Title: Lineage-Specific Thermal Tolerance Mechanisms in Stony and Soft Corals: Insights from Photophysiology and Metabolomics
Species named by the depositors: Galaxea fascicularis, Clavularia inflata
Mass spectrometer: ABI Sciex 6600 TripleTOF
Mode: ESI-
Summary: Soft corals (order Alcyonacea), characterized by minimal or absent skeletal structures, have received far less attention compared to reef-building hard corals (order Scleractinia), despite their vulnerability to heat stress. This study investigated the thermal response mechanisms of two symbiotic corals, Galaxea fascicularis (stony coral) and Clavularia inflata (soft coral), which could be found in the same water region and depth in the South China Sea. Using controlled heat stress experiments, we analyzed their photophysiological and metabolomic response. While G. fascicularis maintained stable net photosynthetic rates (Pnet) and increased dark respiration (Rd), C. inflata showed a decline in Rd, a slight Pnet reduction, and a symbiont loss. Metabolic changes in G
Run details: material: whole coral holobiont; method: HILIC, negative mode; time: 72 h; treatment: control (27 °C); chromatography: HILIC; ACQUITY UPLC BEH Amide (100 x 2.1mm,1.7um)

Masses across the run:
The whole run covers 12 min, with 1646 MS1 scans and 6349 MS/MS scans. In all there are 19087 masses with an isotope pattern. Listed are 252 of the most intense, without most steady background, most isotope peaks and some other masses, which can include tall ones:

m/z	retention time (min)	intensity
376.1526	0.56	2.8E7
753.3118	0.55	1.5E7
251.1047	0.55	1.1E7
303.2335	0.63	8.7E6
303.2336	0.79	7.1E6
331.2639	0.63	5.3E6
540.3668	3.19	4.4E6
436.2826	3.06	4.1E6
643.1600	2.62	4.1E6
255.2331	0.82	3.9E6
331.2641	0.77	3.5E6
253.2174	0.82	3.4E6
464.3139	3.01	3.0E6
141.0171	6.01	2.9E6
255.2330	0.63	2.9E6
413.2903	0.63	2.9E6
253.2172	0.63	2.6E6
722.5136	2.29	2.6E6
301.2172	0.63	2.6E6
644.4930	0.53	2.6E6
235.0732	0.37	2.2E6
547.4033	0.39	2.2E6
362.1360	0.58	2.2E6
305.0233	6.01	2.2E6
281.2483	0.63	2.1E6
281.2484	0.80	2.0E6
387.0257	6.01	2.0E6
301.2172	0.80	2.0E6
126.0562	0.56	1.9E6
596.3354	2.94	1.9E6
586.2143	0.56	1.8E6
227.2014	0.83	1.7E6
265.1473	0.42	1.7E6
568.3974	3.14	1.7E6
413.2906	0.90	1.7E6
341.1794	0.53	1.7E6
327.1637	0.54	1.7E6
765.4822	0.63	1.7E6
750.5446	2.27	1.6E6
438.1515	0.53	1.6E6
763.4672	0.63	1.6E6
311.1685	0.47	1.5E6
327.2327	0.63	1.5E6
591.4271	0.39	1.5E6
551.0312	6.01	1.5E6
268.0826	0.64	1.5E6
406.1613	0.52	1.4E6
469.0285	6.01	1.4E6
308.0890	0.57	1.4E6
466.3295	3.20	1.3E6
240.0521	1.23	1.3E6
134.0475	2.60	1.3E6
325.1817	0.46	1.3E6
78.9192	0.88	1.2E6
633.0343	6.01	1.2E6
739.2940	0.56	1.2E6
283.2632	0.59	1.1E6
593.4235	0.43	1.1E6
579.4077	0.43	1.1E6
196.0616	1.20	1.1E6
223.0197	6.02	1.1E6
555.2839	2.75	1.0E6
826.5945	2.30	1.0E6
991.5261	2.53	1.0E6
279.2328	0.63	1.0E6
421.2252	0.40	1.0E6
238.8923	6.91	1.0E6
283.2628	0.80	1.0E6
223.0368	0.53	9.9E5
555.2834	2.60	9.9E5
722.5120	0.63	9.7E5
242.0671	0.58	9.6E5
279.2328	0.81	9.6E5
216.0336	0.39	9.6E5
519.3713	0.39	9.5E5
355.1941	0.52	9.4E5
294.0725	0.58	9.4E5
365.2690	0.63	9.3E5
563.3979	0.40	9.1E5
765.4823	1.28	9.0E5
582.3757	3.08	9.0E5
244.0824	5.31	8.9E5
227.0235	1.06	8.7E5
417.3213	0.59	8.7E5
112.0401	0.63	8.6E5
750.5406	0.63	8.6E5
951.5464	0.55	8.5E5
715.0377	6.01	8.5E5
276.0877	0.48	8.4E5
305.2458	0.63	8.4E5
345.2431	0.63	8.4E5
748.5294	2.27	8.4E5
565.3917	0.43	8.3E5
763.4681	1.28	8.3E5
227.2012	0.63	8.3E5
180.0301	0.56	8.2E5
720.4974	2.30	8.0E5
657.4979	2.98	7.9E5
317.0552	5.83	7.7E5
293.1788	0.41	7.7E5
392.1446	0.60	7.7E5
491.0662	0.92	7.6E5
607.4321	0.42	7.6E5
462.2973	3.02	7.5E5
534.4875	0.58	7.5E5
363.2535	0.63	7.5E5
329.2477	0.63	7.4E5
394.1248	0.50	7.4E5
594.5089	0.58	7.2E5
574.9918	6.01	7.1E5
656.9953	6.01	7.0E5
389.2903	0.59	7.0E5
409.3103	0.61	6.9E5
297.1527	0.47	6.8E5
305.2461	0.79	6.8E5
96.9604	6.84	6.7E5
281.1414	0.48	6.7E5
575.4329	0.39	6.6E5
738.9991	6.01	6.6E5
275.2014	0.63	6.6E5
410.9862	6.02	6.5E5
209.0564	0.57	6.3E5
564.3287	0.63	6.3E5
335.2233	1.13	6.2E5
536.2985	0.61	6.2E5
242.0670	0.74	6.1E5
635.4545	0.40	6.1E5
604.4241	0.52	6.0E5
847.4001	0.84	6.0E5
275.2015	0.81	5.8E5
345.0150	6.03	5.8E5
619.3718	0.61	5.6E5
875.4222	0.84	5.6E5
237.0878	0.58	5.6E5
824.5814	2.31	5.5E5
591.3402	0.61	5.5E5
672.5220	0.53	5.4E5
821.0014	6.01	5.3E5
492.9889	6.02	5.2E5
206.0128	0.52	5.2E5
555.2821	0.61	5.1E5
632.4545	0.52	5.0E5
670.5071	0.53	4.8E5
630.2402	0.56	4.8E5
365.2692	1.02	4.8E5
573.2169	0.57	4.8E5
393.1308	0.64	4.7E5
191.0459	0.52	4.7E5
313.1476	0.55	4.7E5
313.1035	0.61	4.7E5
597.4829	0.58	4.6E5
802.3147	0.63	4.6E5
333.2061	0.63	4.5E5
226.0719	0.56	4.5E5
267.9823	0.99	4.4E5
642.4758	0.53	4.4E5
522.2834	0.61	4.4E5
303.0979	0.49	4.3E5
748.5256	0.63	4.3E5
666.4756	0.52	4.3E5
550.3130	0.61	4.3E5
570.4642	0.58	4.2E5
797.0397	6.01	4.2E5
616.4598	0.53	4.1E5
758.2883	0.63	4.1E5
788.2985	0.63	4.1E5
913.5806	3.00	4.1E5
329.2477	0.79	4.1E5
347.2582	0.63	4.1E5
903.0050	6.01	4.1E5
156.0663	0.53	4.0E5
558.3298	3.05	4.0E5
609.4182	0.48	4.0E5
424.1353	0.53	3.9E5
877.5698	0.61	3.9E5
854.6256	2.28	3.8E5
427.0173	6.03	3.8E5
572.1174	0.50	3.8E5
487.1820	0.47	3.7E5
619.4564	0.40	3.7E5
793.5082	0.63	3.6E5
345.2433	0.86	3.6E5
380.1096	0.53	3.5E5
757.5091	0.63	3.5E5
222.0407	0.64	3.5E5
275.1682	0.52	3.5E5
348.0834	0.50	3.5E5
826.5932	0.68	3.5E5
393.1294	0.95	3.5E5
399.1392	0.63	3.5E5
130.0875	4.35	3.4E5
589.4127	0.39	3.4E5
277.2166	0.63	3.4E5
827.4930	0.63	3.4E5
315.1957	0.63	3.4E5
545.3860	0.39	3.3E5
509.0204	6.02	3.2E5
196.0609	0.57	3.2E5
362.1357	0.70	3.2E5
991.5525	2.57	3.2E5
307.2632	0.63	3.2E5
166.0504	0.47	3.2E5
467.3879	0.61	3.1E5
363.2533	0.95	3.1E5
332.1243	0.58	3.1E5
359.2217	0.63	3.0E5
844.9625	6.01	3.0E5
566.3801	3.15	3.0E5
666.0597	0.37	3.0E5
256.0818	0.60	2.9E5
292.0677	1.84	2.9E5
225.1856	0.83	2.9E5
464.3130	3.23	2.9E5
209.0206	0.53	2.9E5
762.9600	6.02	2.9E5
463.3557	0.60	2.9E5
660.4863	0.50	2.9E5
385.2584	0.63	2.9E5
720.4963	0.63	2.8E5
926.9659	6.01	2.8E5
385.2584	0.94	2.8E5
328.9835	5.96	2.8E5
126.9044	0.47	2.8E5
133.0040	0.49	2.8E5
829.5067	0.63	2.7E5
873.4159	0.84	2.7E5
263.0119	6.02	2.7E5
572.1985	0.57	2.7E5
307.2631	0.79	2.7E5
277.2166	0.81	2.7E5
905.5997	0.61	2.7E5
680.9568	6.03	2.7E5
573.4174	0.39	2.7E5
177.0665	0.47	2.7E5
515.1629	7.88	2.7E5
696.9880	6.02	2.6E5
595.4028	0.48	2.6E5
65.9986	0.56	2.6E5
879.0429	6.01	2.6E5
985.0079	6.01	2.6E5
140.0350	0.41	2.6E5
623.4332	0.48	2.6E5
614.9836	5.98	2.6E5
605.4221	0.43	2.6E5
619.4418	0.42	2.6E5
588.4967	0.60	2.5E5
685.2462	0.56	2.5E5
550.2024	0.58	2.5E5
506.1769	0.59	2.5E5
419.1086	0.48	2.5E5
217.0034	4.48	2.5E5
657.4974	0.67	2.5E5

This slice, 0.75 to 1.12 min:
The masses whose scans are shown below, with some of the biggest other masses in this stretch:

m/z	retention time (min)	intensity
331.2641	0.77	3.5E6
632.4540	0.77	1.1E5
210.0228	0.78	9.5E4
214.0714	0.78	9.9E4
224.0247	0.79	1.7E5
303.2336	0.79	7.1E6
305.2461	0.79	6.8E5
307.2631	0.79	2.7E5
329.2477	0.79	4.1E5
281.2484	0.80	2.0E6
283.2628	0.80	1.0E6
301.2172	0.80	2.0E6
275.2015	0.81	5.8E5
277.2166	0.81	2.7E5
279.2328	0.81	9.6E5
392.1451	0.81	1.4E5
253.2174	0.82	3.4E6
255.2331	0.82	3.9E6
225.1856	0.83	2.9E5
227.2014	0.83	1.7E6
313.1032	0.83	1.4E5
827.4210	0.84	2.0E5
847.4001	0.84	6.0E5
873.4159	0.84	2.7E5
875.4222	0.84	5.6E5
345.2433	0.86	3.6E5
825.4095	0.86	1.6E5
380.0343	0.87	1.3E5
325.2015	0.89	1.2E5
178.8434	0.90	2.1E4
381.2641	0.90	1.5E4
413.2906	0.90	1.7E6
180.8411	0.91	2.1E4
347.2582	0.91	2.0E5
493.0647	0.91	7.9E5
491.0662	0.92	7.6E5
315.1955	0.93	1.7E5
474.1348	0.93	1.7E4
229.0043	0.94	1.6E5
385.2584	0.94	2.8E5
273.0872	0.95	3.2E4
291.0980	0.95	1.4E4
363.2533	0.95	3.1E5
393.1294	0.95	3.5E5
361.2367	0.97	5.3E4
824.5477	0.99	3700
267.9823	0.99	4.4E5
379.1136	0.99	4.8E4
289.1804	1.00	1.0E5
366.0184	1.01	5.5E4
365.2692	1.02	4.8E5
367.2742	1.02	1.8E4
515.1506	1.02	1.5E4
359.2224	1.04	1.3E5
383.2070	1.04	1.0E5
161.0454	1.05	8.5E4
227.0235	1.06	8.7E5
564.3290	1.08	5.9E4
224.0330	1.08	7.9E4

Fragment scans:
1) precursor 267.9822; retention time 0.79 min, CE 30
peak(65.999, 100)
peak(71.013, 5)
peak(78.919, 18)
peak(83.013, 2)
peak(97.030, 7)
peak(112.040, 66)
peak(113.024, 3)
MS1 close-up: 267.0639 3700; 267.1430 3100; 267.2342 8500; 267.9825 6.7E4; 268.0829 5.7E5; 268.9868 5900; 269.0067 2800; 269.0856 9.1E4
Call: Reads as inorganic or metal-containing ion. This scan alone may not settle the call. Confidence 0.78. The spectrum may be mixed.

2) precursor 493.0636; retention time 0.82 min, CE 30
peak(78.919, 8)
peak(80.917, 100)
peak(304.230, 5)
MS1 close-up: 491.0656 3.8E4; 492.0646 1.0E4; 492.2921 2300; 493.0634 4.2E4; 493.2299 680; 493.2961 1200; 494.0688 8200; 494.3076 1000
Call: Reads as inorganic or metal-containing ion. This scan alone may not settle the call. Confidence 0.78.

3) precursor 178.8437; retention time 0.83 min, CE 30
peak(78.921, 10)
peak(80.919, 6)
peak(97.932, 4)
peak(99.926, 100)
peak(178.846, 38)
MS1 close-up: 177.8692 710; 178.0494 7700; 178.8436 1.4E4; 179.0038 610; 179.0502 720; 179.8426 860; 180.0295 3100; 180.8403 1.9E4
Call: Reads as inorganic or metal-containing ion. Confidence 0.80.

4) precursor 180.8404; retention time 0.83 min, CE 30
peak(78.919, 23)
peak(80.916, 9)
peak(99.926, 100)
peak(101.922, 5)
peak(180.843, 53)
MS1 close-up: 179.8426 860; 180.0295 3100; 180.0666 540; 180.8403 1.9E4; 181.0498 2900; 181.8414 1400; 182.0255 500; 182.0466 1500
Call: Reads as inorganic or metal-containing ion. Confidence 0.80.

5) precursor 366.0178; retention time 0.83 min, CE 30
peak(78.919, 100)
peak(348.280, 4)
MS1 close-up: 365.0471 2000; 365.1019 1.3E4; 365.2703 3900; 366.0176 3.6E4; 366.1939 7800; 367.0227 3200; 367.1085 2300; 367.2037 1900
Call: Tentative formulas, best first: C12H17BrNO7-, score 0.17.

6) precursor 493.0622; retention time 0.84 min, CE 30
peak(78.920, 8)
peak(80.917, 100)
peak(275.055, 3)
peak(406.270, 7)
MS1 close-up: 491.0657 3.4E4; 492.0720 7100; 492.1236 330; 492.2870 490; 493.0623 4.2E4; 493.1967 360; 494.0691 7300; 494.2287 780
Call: Reads as inorganic or metal-containing ion. This scan alone may not settle the call. Confidence 0.78.

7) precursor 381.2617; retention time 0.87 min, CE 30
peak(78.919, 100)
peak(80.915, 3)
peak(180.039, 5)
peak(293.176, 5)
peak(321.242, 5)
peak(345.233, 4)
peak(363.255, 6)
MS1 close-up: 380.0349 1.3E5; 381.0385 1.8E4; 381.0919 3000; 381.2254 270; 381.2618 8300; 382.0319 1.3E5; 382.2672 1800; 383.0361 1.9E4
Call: Composition C22H37O5-; not identified further. This scan alone may not settle the call. Some main peaks are unassigned, so the spectrum may be mixed. The spectrum may be mixed.

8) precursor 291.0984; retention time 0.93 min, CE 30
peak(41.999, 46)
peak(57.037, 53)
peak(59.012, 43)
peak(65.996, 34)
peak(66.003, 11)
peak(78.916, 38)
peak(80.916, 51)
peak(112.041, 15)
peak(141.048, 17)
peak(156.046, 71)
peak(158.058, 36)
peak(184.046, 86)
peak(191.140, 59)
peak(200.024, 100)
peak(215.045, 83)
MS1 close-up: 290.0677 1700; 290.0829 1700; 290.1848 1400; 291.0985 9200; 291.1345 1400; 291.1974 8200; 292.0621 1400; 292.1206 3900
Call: Fragments with one fitting formula: 112.041 C5H6NO2-, 59.012 C2H3O2-. The spectrum may be mixed.

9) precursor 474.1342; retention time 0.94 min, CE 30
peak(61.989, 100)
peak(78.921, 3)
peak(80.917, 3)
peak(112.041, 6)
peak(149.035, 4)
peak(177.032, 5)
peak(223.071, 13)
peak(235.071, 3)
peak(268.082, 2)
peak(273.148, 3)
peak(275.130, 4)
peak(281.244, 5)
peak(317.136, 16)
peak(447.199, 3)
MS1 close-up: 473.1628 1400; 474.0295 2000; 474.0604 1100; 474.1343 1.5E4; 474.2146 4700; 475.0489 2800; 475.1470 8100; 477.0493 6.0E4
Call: Tentative formulas, best first: C18H24N3O12-, score 0.11. Fragments with one fitting formula: 112.041 C5H6NO2-.

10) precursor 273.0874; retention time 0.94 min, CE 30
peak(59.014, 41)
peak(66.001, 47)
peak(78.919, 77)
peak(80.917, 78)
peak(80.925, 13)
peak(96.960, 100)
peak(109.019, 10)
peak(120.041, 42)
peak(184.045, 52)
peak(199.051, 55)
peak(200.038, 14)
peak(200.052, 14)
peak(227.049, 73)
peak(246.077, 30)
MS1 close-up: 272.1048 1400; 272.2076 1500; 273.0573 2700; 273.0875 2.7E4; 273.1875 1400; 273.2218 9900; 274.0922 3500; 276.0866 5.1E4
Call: Neutral losses: HCN to 246.077. Fragments with one fitting formula: 59.014 C2H3O2-.

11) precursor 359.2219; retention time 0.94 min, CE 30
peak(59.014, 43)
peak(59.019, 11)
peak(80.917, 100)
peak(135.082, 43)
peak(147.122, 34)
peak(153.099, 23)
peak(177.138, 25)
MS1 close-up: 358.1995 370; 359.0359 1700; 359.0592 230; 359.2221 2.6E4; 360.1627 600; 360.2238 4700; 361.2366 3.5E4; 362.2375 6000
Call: Ion formula probably C20H32NaO4-. This ion alone may not settle the call. Some main peaks are unassigned, so the spectrum may be mixed.

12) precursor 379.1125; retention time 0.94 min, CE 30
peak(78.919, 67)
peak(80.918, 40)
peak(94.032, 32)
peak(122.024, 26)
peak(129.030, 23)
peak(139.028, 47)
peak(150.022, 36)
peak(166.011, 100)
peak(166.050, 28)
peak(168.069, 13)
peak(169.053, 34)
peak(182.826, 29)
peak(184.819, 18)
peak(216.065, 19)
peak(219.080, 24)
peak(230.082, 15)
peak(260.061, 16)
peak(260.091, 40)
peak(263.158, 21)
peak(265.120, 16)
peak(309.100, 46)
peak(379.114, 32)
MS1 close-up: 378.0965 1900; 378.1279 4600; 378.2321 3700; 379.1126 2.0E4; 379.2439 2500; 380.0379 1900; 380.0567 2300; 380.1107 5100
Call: Not annotated.

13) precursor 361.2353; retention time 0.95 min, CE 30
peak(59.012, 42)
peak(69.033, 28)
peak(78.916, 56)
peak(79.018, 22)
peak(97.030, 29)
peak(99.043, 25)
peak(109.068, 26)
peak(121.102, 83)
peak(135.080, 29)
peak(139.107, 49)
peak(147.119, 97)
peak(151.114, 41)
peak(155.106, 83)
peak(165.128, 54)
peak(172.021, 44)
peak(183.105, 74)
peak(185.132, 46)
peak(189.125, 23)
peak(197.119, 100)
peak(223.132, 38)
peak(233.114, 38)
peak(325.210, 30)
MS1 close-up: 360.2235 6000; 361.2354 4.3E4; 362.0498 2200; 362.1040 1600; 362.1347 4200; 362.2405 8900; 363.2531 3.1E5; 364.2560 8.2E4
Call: Composition C22H33O4-; not identified further. This scan alone may not settle the call. Confidence 0.91.
Assigned peaks: 59.012 C2H3O2- | 69.033 C4H5O- | 79.018 C5H3O- | 97.030 C5H5O2- | 121.102 C9H13- | 135.080 C9H11O- | 147.119 C11H15- | 151.114 C10H15O- | 155.106 C9H15O2- | 165.128 C11H17O- | 185.132 C14H17- | 197.119 C11H17O3- | 223.132 C13H19O3-

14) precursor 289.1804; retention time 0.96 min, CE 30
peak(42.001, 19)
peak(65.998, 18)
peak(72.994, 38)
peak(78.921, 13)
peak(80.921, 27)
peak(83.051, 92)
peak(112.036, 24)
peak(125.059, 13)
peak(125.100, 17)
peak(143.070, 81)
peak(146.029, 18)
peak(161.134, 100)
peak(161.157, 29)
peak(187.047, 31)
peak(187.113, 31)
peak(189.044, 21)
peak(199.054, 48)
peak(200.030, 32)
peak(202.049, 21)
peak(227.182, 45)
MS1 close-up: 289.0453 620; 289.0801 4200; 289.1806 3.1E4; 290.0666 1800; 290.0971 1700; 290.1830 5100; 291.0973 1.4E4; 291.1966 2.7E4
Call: Ion formula probably C18H25O3-. Confidence 0.68.
Assigned peaks: 72.994 C2HO3- | 83.051 C5H7O- | 125.059 C7H9O2- | 143.070 C7H11O3- | 161.134 C12H17- | 187.113 C13H15O- | 227.182 C17H23- (CH2O3 lost)

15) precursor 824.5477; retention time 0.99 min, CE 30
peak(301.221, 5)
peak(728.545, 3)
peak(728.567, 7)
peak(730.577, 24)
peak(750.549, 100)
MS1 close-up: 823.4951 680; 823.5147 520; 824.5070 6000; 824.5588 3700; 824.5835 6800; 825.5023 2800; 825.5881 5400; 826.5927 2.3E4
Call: Ion formula probably C45H79NO10P-. This ion alone may not settle the call.

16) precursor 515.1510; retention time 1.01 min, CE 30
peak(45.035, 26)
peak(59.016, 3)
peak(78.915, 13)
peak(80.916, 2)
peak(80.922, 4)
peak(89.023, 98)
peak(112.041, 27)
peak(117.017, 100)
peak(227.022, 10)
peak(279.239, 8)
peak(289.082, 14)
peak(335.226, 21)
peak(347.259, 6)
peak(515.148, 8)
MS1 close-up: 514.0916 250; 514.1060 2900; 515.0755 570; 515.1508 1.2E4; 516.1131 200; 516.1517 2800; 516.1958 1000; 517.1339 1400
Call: Fragments with one fitting formula: 112.041 C5H6NO2-, 89.023 C3H5O3-, 45.035 C2H5O-. Commonly read as 89.023 (lactate), though other structures fit.

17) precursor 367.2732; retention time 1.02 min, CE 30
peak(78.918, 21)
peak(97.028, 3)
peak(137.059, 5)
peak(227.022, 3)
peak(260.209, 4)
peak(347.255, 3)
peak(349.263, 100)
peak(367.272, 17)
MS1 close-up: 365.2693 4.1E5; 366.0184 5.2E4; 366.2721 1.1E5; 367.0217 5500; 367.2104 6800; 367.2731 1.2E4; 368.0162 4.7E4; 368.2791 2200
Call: Tentative formulas, best first: C19H35N4O3-, score 0.23. Neutral losses: H2O to 349.263. The spectrum may be mixed.

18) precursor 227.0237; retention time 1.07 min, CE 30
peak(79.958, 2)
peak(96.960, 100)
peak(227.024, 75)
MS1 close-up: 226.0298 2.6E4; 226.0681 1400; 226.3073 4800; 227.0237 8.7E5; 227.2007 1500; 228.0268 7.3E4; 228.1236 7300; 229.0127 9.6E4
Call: Ion C6H11O7S-, likely [M-H]- of C6H12O7S; structure open. Confidence 0.88.
Assigned peaks: 96.960 HO4S- | 227.024 C6H11O7S- precursor

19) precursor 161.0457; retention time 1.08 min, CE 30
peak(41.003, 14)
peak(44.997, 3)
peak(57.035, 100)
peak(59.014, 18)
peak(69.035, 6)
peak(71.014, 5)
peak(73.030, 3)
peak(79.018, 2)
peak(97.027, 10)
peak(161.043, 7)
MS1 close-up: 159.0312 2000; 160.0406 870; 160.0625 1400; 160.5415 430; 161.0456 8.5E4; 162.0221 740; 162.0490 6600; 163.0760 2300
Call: Composition C6H9O5-; not identified further. Confidence 1.00.
Assigned peaks: 41.003 C2HO- | 57.035 C3H5O- | 59.014 C2H3O2- | 69.035 C4H5O- (C2H4O4 lost) | 71.014 C3H3O2- (C3H6O3 lost)

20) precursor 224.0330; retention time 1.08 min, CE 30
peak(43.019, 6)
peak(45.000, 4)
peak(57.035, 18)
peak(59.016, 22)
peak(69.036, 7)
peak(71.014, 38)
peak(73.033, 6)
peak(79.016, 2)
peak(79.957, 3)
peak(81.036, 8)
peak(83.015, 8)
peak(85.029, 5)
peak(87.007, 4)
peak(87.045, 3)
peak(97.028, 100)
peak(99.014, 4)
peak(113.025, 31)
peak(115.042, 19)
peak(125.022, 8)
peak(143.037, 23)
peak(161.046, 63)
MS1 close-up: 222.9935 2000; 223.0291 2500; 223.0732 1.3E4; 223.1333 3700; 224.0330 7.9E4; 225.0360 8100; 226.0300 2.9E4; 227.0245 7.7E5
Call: Ion C7H11ClNO5-, likely [M+Cl]- of C7H11NO5; structure open. Confidence 0.71.
Assigned peaks: 43.019 C2H3O- | 57.035 C3H5O- | 69.036 C4H5O- | 71.014 C3H3O2- | 81.036 C5H5O- | 83.015 C4H3O2- | 85.029 C4H5O2- | 97.028 C5H5O2- | 113.025 C5H5O3- | 161.046 C6H9O5- (CH2ClN lost)
Ranked candidates for C7H11NO5 [M+Cl]-: N#CC1(O)CC(O)C(O)C(O)C1O (in silico), p=0.16 | other, p=0.84

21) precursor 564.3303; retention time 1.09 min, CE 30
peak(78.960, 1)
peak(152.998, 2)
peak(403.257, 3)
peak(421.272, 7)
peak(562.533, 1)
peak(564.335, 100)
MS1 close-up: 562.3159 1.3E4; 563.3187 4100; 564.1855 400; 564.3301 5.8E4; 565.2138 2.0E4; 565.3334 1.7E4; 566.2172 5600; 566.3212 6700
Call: Ion C27H51NO9P-, likely [M-H]- of C27H52NO9P; structure open. Confidence 0.97.
Assigned peaks: 78.960 O3P- | 421.272 C21H42O6P- | 564.335 C27H51NO9P- precursor

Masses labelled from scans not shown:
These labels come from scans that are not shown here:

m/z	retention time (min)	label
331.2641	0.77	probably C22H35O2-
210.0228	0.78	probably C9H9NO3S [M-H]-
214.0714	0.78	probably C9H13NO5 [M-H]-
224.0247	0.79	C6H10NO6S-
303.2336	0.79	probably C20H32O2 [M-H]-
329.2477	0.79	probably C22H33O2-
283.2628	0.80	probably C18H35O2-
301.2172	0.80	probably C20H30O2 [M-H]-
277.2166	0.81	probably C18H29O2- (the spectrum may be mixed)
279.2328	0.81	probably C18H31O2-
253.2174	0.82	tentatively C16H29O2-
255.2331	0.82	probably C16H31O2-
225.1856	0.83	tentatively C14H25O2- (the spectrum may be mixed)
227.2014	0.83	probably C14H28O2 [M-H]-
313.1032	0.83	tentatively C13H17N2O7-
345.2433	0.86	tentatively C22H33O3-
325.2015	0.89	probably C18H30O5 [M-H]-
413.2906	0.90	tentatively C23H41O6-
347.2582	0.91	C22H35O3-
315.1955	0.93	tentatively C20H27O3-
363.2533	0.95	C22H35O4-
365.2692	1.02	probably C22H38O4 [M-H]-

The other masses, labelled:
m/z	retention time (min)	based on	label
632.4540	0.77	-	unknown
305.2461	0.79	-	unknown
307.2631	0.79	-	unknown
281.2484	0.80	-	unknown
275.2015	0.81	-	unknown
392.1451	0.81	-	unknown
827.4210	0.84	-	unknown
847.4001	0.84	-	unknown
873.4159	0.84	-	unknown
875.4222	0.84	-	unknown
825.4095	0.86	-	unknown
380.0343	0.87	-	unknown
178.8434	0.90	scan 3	probably an inorganic or metal-containing ion
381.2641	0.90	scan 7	probably C22H37O5- (the spectrum may be mixed)
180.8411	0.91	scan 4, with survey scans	probably an isotope peak of 178.8434
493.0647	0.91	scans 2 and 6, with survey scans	probably an isotope peak of 491.0662
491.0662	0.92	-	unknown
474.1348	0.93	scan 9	unknown
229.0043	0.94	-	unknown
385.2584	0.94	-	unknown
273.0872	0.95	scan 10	unknown
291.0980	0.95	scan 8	unknown
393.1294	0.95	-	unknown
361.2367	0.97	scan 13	probably C22H33O4-
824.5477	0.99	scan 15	tentatively C45H79NO10P-
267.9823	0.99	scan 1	probably an inorganic or metal-containing ion
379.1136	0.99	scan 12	unknown
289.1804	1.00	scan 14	tentatively C18H25O3-
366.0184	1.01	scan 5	unknown
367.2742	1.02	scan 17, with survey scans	probably an isotope peak of 365.2692
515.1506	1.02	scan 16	unknown
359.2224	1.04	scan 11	tentatively C20H32NaO4- (the spectrum may be mixed)
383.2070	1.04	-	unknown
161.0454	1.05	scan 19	C6H9O5-
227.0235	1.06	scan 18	probably C6H12O7S [M-H]-
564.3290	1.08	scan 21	probably C27H52NO9P [M-H]-
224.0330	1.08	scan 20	probably C7H11NO5 [M+Cl]-